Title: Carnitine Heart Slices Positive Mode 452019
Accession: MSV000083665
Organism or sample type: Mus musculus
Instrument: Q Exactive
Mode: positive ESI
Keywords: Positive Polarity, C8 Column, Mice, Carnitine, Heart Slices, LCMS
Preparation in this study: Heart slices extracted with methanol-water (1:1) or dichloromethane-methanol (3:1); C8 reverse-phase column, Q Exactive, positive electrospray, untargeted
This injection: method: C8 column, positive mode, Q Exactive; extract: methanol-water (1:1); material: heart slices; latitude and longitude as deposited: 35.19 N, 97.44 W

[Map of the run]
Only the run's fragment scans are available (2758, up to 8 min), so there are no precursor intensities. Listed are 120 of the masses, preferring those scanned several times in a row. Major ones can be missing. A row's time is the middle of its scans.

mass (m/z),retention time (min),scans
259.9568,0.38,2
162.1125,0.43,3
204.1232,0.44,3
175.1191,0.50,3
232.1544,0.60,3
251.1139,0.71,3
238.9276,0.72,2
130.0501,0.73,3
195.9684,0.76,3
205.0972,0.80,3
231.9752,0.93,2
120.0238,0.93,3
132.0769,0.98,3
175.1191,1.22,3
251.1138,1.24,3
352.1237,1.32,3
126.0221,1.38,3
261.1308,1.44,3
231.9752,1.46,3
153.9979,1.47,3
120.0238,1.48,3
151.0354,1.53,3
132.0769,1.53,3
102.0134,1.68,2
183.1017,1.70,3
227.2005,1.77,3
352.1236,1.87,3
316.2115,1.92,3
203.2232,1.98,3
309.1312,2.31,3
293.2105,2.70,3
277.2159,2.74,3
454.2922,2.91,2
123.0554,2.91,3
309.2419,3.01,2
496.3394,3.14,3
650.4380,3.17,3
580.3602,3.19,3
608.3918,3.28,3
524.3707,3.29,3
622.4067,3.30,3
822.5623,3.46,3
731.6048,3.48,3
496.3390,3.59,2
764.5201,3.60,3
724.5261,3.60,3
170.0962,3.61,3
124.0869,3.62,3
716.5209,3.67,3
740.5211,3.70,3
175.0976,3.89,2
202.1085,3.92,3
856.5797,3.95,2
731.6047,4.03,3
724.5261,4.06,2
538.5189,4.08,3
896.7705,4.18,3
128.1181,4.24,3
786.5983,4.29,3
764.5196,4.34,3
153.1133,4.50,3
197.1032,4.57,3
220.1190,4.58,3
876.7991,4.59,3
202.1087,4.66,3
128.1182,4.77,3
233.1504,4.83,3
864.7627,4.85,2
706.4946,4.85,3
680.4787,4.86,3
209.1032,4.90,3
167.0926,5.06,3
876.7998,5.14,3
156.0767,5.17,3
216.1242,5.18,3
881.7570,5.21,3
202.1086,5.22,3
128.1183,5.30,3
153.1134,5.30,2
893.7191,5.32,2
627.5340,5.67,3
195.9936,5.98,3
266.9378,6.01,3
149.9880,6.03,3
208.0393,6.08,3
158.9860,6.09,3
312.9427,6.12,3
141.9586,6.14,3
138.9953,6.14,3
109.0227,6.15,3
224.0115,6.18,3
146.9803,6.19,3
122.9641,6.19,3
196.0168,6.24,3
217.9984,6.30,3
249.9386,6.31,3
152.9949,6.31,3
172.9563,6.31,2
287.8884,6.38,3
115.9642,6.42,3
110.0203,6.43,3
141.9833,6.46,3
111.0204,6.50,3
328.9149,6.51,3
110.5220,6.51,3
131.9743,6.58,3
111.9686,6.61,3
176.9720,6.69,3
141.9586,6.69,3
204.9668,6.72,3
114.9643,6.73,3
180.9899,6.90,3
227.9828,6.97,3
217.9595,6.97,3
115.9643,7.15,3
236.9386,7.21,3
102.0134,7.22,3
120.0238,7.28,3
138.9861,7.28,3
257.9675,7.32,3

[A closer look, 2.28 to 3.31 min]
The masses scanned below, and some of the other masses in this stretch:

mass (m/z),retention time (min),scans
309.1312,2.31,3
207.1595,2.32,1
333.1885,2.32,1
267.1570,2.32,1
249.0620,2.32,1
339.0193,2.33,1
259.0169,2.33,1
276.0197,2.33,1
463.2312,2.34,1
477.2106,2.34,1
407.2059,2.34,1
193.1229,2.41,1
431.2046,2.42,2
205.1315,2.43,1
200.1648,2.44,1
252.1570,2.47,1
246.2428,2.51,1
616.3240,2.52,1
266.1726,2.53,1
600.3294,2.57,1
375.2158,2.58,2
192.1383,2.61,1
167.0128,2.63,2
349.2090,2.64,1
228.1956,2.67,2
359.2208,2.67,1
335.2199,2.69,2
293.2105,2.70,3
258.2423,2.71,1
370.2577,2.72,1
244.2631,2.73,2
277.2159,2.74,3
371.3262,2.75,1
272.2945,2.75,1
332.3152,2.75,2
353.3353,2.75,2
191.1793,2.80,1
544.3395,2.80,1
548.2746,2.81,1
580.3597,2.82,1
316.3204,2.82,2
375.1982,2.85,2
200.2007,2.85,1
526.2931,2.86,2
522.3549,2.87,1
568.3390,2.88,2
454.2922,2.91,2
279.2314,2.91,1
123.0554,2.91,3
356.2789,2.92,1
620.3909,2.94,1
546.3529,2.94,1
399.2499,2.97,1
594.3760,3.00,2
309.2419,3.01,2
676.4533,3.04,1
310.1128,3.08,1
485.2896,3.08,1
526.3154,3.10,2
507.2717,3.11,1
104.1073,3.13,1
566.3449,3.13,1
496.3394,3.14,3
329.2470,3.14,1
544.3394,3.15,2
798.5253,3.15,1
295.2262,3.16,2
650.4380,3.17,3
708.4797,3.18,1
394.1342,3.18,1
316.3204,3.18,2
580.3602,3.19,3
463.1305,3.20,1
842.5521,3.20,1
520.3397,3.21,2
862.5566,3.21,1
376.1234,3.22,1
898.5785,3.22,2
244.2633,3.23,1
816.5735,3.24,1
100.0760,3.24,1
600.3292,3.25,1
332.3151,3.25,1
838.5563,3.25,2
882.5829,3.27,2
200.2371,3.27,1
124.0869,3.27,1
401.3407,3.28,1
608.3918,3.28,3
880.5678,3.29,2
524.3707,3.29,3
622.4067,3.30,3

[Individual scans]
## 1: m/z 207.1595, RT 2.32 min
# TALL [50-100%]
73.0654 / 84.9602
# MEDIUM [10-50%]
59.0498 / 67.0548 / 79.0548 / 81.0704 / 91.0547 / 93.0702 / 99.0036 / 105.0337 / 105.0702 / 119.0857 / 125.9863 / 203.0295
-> Likely formula C10H22O4 ([M+H]+, ion C10H23O4+).
Fragment ions: 59.0498 = C3H7O+ | 67.0548 = C5H7+ | 73.0654 = C4H9O+ | 79.0548 = C6H7+ | 81.0704 = C6H9+ | 91.0547 = C7H7+ | 93.0702 = C7H9+ | 105.0702 = C8H9+ | 119.0857 = C9H11+

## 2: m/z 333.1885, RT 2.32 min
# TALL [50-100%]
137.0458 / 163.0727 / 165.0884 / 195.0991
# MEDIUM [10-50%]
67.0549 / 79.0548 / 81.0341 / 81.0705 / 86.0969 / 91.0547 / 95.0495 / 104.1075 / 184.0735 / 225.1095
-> Small ions: 104.1075 C5H14NO+, 95.0495 C6H7O+, 91.0547 C7H7+, 86.0969 C5H12N+, 81.0705 C6H9+, 81.0341 C5H5O+, 79.0548 C6H7+, 67.0549 C5H7+. Commonly read as 104.1075 (choline), 91.0547 (benzyl or tropylium), though other structures fit.

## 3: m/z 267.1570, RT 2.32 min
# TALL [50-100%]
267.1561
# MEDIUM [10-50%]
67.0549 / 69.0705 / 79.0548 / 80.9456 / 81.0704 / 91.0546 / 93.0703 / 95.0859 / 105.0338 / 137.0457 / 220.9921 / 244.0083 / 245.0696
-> Best ion formula, uncertain: C13H24NaO4+. A better scan would help confirm this.
Fragment ions: 67.0549 = C5H7+ | 69.0705 = C5H9+ | 79.0548 = C6H7+ | 81.0704 = C6H9+ | 91.0546 = C7H7+ | 93.0703 = C7H9+ | 95.0859 = C7H11+ | 105.0338 = C7H5O+ | 267.1561 = precursor

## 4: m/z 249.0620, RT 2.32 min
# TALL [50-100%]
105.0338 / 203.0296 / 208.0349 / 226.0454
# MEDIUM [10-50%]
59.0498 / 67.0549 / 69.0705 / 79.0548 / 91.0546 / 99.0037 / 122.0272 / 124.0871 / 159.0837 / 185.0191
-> Small ions: 91.0546 C7H7+, 59.0498 C3H7O+. Commonly read as 91.0546 (benzyl or tropylium), though other structures fit.

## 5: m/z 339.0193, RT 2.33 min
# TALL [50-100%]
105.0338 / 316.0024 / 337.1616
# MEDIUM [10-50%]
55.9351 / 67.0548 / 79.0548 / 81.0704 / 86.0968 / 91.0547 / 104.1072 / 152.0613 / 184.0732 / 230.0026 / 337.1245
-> Small ions: 104.1072 C5H14NO+, 91.0547 C7H7+, 86.0968 C5H12N+, 81.0704 C6H9+, 79.0548 C6H7+, 67.0548 C5H7+. Commonly read as 104.1072 (choline), 91.0547 (benzyl or tropylium), though other structures fit.

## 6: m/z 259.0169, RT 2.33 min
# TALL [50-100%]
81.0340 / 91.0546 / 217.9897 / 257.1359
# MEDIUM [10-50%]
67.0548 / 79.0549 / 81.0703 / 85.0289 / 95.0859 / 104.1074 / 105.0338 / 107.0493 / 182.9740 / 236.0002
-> Not annotated.

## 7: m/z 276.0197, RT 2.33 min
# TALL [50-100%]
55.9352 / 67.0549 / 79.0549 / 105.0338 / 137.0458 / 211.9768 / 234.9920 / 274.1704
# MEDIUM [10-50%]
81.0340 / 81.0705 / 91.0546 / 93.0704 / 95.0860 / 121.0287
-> Small ions: 93.0704 C7H9+, 81.0705 C6H9+, 81.0340 C5H5O+, 79.0549 C6H7+, 67.0549 C5H7+.

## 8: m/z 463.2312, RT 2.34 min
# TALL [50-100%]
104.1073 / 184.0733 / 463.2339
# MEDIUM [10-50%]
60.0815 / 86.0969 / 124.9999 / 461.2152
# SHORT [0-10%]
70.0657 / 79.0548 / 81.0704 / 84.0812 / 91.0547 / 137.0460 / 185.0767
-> Small ions: 137.0460 C5H5N4O+, 104.1073 C5H14NO+, 86.0969 C5H12N+, 84.0812 C5H10N+, 70.0657 C4H8N+, 60.0815 C3H10N+. Commonly read as 104.1073 (choline), though other structures fit.

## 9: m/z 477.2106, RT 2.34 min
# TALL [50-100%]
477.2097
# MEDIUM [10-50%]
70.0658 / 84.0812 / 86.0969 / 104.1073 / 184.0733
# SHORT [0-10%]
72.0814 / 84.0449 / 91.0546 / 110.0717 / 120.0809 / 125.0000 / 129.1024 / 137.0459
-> Small ions: 120.0809 C8H10N+, 110.0717 C5H8N3+, 104.1073 C5H14NO+, 91.0546 C7H7+, 86.0969 C5H12N+, 84.0812 C5H10N+, 84.0449 C4H6NO+, 72.0814 C4H10N+, 70.0658 C4H8N+. Commonly read as 120.0809 (phenylalanine immonium), 110.0717 (histidine immonium), 104.1073 (choline), though other structures fit.

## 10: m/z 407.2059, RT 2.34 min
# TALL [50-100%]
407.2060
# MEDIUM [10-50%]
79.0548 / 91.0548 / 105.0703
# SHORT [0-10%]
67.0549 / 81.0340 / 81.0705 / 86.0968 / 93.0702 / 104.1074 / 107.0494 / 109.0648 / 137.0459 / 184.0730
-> Small ions: 107.0494 C7H7O+, 105.0703 C8H9+, 104.1074 C5H14NO+, 93.0702 C7H9+, 91.0548 C7H7+, 86.0968 C5H12N+, 81.0705 C6H9+, 81.0340 C5H5O+, 79.0548 C6H7+, 67.0549 C5H7+. Commonly read as 104.1074 (choline), 91.0548 (benzyl or tropylium), though other structures fit.

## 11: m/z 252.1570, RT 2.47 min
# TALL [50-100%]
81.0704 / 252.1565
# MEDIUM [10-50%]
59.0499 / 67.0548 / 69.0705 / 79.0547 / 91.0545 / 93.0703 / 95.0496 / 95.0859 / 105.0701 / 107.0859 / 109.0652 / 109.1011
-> Composition C12H23NNaO3+; not identified further. This ion alone may not settle the call.
Fragment ions: 59.0499 = C3H7O+ | 67.0548 = C5H7+ | 69.0705 = C5H9+ | 79.0547 = C6H7+ | 81.0704 = C6H9+ | 91.0545 = C7H7+ | 93.0703 = C7H9+ | 95.0496 = C6H7O+ | 95.0859 = C7H11+ | 105.0701 = C8H9+ | 107.0859 = C8H11+ | 109.0652 = C7H9O+ | 109.1011 = C8H13+ | 252.1565 = precursor

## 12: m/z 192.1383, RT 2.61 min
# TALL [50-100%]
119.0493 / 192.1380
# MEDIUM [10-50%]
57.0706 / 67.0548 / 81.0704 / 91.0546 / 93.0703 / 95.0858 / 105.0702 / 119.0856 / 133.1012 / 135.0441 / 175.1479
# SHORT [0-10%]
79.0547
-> Composition C12H18NO+; not identified further. Likely class: Benzene and substituted derivatives.
Fragment ions: 57.0706 = C4H9+ | 67.0548 = C5H7+ | 79.0547 = C6H7+ | 81.0704 = C6H9+ | 91.0546 = C7H7+ | 93.0703 = C7H9+ | 95.0858 = C7H11+ | 105.0702 = C8H9+ | 119.0493 = C8H7O+ | 119.0856 = C9H11+ | 133.1012 = C10H13+ | 192.1380 = precursor

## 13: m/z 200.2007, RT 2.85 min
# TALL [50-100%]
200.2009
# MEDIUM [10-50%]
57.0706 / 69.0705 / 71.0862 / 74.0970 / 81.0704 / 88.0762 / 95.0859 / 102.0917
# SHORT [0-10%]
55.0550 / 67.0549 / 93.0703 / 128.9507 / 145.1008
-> Composition C12H26NO+; not identified further.
Fragment ions: 55.0550 = C4H7+ | 57.0706 = C4H9+ | 67.0549 = C5H7+ | 69.0705 = C5H9+ | 71.0862 = C5H11+ | 81.0704 = C6H9+ | 93.0703 = C7H9+ | 95.0859 = C7H11+ | 200.2009 = precursor

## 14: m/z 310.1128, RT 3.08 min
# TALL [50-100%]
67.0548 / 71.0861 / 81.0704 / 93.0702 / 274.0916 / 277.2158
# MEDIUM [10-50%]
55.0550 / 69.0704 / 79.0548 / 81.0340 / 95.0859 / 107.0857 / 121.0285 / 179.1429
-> Composition C11H20NO9+; not identified further. A better scan would help confirm this.
Fragment ions: 55.0550 = C4H7+ | 67.0548 = C5H7+ | 69.0704 = C5H9+ | 71.0861 = C5H11+ | 79.0548 = C6H7+ | 81.0340 = C5H5O+ | 81.0704 = C6H9+ | 93.0702 = C7H9+ | 95.0859 = C7H11+ | 107.0857 = C8H11+ | 121.0285 = C7H5O2+

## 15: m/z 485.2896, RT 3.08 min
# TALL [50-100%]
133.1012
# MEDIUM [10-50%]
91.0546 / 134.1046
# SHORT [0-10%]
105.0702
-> [M+H]+ of C29H40O6; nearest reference CCCc1ccc(C2OC(C(O)CO)C3OC(c4ccc(CCC)cc4)OC(CCC)C3O2)cc1, or a close isomer. Belongs to Benzene and substituted derivatives.
Fragment ions: 91.0546 = C7H7+ | 105.0702 = C8H9+ | 133.1012 = C10H13+

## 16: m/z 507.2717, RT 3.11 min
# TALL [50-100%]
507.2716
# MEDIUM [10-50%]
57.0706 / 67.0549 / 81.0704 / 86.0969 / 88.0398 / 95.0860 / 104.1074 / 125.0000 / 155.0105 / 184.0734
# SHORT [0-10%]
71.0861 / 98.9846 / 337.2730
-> Elutes with scan 15, and together they fit one molecule, C29H40O6, as [M+H]+ there and [M+Na]+ here. Without that clue: Small ions: 104.1074 C5H14NO+, 95.0860 C7H11+, 88.0398 C3H6NO2+, 86.0969 C5H12N+, 81.0704 C6H9+, 71.0861 C5H11+, 67.0549 C5H7+, 57.0706 C4H9+. Commonly read as 104.1074 (choline), though other structures fit.

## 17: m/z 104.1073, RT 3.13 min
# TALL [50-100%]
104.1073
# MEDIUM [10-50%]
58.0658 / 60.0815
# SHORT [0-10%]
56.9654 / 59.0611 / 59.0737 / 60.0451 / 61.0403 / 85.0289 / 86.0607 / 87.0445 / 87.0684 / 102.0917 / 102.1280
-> Best ion formula, uncertain: C5H14NO+. Possibly formed in the source.
Fragment ions: 58.0658 = C3H8N+ | 60.0451 = C2H6NO+ | 60.0815 = C3H10N+ | 104.1073 = precursor

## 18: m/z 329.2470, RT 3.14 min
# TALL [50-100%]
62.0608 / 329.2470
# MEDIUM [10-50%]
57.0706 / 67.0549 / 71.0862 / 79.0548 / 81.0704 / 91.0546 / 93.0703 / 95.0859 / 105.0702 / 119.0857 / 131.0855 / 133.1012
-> Composition C22H33O2+; not identified further.
Fragment ions: 57.0706 = C4H9+ | 67.0549 = C5H7+ | 71.0862 = C5H11+ | 79.0548 = C6H7+ | 81.0704 = C6H9+ | 91.0546 = C7H7+ | 93.0703 = C7H9+ | 95.0859 = C7H11+ | 105.0702 = C8H9+ | 119.0857 = C9H11+ | 131.0855 = C10H11+ | 133.1012 = C10H13+ | 329.2470 = precursor

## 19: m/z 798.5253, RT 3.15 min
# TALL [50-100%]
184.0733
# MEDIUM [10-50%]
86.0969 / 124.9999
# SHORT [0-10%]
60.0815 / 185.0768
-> Small ions: 86.0969 C5H12N+, 60.0815 C3H10N+.

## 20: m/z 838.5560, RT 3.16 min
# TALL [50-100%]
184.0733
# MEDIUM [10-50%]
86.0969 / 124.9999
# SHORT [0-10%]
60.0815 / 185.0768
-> Best ion formula, uncertain: C44H82NNaO10P+. Likely class: Glycerophospholipids. This ion alone may not settle the call.
Fragment ions: 60.0815 = C3H10N+ | 86.0969 = C5H12N+

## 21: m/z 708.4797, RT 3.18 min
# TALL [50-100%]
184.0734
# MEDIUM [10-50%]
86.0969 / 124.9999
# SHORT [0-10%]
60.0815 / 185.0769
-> Composition C36H71NO10P+; not identified further.
Fragment ions: 60.0815 = C3H10N+ | 86.0969 = C5H12N+ | 124.9999 = C2H6O4P+ | 184.0734 = C5H15NO4P+

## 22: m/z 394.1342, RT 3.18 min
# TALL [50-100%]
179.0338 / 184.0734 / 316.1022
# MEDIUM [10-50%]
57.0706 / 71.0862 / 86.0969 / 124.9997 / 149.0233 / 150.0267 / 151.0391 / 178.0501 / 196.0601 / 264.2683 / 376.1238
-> Small ions: 86.0969 C5H12N+, 71.0862 C5H11+, 57.0706 C4H9+.

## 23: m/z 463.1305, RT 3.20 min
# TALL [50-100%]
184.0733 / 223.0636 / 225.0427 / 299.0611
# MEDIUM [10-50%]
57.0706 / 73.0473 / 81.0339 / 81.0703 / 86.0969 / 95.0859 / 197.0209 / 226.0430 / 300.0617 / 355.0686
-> Small ions: 95.0859 C7H11+, 86.0969 C5H12N+, 81.0703 C6H9+, 81.0339 C5H5O+, 57.0706 C4H9+. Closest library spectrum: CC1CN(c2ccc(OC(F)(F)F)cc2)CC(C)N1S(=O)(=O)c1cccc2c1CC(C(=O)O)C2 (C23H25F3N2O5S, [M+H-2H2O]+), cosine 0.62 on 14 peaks; too weak to name it.

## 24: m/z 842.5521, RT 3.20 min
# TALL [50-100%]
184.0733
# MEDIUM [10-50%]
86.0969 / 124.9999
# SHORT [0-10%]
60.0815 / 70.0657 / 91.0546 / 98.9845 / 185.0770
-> Best ion formula, uncertain: C43H82NNaO11P+. This ion alone may not settle the call.
Fragment ions: 60.0815 = C3H10N+ | 70.0657 = C4H8N+ | 86.0969 = C5H12N+ | 91.0546 = C7H7+

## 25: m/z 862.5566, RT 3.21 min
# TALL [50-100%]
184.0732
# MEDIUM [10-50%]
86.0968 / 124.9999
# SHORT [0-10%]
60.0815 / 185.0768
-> Small ions: 86.0968 C5H12N+, 60.0815 C3H10N+.

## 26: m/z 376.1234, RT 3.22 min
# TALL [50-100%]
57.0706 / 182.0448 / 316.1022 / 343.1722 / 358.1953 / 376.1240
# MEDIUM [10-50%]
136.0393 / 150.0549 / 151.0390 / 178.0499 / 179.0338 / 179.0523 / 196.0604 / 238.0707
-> Likely formula C15H21NO10 ([M+H]+, ion C15H22NO10+).
Candidates, with the chance of each: 0.07 CC(=O)NC1C(O)CC(O)(C(=O)O)OC1C(OC(C)=O)C(O)COC(C)=O as [M+H-H2O]+ | 0.07 CC(=O)NC1C(OC(C)=O)CC2(O)OC1C(C(O)COC(C)=O)OC2=O as [M+H]+ | 0.03 CC(=O)NC1C(O)C=C(C(=O)O)OC1C(OC(C)=O)C(O)COC(C)=O as [M+H]+ (in silico) | 0.83 not listed
Fragment ions: 57.0706 = C4H9+ | 136.0393 = C7H6NO2+ | 150.0549 = C8H8NO2+ | 151.0390 = C8H7O3+ | 178.0499 = C9H8NO3+ | 179.0338 = C9H7O4+ | 182.0448 = C8H8NO4+ | 196.0604 = C9H10NO4+ | 238.0707 = C11H12NO5+ | 316.1022 = C13H18NO8+ | 376.1240 = precursor

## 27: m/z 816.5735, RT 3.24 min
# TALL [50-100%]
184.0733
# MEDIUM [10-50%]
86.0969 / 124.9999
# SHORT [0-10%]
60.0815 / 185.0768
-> Best ion formula, uncertain: C44H83NO10P+. Likely class: Glycerophospholipids.
Fragment ions: 60.0815 = C3H10N+ | 86.0969 = C5H12N+ | 124.9999 = C2H6O4P+ | 184.0733 = C5H15NO4P+

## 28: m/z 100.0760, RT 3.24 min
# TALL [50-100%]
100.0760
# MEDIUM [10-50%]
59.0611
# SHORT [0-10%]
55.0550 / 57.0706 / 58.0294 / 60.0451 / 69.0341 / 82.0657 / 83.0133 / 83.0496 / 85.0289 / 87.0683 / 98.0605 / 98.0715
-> Best ion formula, uncertain: C5H10NO+.
Fragment ions: 55.0550 = C4H7+ | 57.0706 = C4H9+ | 58.0294 = C2H4NO+ | 60.0451 = C2H6NO+ | 69.0341 = C4H5O+ | 82.0657 = C5H8N+ | 83.0496 = C5H7O+ | 100.0760 = precursor

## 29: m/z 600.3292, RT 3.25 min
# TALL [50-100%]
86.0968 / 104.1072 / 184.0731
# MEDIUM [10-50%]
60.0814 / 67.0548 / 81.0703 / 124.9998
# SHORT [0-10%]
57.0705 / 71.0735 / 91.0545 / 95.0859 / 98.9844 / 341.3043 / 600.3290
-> Likely formula C30H50NO9P ([M+H]+, ion C30H51NO9P+). Likely class: Glycerophospholipids.
Fragment ions: 57.0705 = C4H9+ | 60.0814 = C3H10N+ | 67.0548 = C5H7+ | 81.0703 = C6H9+ | 86.0968 = C5H12N+ | 91.0545 = C7H7+ | 95.0859 = C7H11+ | 98.9844 = H4O4P+ | 104.1072 = C5H14NO+ | 124.9998 = C2H6O4P+ | 184.0731 = C5H15NO4P+ | 600.3290 = precursor

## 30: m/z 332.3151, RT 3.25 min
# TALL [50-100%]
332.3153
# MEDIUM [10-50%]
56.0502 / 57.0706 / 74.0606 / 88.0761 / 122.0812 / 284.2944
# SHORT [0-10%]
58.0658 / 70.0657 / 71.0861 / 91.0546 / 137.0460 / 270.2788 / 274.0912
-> Formula only (level 4): ion C19H42NO3+; adduct uncertain.
Fragment ions: 56.0502 = C3H6N+ | 57.0706 = C4H9+ | 58.0658 = C3H8N+ | 70.0657 = C4H8N+ | 71.0861 = C5H11+ | 74.0606 = C3H8NO+ | 88.0761 = C4H10NO+ | 91.0546 = C7H7+ | 122.0812 = C4H12NO3+ | 270.2788 = C17H36NO+ | 284.2944 = C18H38NO+ | 332.3153 = precursor

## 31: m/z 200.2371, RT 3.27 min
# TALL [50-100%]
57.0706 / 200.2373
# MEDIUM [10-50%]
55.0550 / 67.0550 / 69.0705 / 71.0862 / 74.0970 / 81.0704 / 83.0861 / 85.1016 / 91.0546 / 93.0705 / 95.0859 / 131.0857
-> Composition C13H30N+; not identified further.

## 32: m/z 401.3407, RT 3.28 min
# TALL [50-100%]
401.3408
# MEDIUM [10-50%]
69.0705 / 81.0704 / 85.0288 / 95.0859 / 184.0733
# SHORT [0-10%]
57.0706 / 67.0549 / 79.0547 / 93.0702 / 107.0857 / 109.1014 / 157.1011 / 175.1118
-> Small ions: 157.1011 C12H13+, 109.1014 C8H13+, 107.0857 C8H11+, 95.0859 C7H11+, 93.0702 C7H9+, 85.0288 C4H5O2+, 81.0704 C6H9+, 79.0547 C6H7+, 69.0705 C5H9+, 67.0549 C5H7+, 57.0706 C4H9+.

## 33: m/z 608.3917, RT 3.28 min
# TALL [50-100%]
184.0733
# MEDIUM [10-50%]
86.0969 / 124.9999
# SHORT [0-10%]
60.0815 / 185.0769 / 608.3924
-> Tentatively the lipid PC 22:1;O (C30H58NO9P, [M+H]+).
Fragment ions: 60.0815 = C3H10N+ | 86.0969 = C5H12N+ | 124.9999 = C2H6O4P+ | 184.0733 = C5H15NO4P+ | 608.3924 = precursor

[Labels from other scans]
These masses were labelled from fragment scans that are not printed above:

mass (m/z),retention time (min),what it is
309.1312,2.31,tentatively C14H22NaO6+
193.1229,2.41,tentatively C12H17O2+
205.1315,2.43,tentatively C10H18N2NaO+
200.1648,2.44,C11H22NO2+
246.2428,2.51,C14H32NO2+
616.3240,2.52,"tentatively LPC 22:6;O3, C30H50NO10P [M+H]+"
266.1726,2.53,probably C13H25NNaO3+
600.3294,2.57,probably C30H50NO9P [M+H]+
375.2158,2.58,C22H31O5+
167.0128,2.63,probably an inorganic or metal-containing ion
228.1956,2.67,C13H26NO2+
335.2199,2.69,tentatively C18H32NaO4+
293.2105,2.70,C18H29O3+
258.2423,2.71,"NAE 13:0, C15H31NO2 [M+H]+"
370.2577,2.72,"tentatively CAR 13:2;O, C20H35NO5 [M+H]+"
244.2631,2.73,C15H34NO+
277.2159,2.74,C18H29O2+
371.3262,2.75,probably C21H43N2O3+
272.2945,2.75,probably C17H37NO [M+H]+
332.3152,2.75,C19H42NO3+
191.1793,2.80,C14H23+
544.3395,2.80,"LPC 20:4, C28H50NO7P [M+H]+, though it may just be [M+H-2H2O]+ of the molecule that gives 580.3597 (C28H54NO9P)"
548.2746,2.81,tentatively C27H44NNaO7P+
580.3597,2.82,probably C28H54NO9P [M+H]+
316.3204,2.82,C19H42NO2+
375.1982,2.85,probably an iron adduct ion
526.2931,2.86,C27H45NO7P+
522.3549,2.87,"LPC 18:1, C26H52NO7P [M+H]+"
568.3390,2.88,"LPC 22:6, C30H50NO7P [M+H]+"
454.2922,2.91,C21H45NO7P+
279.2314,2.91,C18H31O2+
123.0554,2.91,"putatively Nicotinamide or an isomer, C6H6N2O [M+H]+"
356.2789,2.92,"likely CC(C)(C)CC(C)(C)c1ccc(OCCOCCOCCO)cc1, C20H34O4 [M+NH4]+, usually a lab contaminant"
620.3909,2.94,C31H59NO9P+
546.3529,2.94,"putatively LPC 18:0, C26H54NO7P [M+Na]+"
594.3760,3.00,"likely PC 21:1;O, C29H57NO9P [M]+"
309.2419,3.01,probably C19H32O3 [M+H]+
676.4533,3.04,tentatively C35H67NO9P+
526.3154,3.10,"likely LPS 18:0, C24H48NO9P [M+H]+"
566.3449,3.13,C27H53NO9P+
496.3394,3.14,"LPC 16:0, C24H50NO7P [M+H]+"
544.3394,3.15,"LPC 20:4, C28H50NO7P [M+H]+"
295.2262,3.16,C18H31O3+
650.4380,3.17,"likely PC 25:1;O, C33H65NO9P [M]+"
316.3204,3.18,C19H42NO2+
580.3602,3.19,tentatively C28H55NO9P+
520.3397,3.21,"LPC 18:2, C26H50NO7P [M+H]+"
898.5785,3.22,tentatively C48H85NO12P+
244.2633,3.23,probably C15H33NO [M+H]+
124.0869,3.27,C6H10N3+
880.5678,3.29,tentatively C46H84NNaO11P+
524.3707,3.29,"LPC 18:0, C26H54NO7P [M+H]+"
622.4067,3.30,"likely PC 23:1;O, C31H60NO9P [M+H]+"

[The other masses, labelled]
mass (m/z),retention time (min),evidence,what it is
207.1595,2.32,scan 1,probably C10H22O4 [M+H]+
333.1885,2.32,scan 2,unknown
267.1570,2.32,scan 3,tentatively C13H24NaO4+
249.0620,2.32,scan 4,unknown
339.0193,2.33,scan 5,unknown
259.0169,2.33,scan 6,unknown
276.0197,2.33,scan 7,unknown
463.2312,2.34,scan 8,unknown
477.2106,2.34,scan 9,unknown
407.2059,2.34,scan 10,unknown
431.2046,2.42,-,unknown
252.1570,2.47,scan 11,probably C12H23NNaO3+
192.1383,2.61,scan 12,C12H18NO+
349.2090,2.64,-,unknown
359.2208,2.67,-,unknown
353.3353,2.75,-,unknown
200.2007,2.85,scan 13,C12H26NO+
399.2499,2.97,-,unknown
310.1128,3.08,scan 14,probably C11H20NO9+
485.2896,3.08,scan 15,"tentatively CCCc1ccc(C2OC(C(O)CO)C3OC(c4ccc(CCC)cc4)OC(CCC)C3O2)cc1 or an isomer, C29H40O6 [M+H]+"
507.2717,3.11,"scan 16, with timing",probably [M+Na]+ of the molecule that gives 485.2896 (C29H40O6)
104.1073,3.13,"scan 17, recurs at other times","tentatively C5H14NO+ (perhaps background, or a peak's tail)"
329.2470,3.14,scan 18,C22H33O2+
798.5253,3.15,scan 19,unknown
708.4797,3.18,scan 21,C36H71NO10P+
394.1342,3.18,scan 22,unknown
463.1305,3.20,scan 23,unknown
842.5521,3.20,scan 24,tentatively C43H82NNaO11P+
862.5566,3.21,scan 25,unknown
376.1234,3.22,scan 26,probably C15H21NO10 [M+H]+
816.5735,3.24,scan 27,tentatively C44H83NO10P+
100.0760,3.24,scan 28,tentatively C5H10NO+
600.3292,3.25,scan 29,probably C30H50NO9P [M+H]+
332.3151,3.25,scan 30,C19H42NO3+
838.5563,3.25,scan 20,tentatively C44H82NNaO10P+
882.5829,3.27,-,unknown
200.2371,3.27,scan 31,probably C13H30N+
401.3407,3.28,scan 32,unknown
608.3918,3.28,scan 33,"tentatively PC 22:1;O, C30H58NO9P [M+H]+"

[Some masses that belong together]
- At 3.08 min, 2 masses probably come from one molecule, tentatively CCCc1ccc(C2OC(C(O)CO)C3OC(c4ccc(CCC)cc4)OC(CCC)C3O2)cc1 or an isomer (C29H40O6): 485.2896 [M+H]+ and 507.2717 [M+Na]+.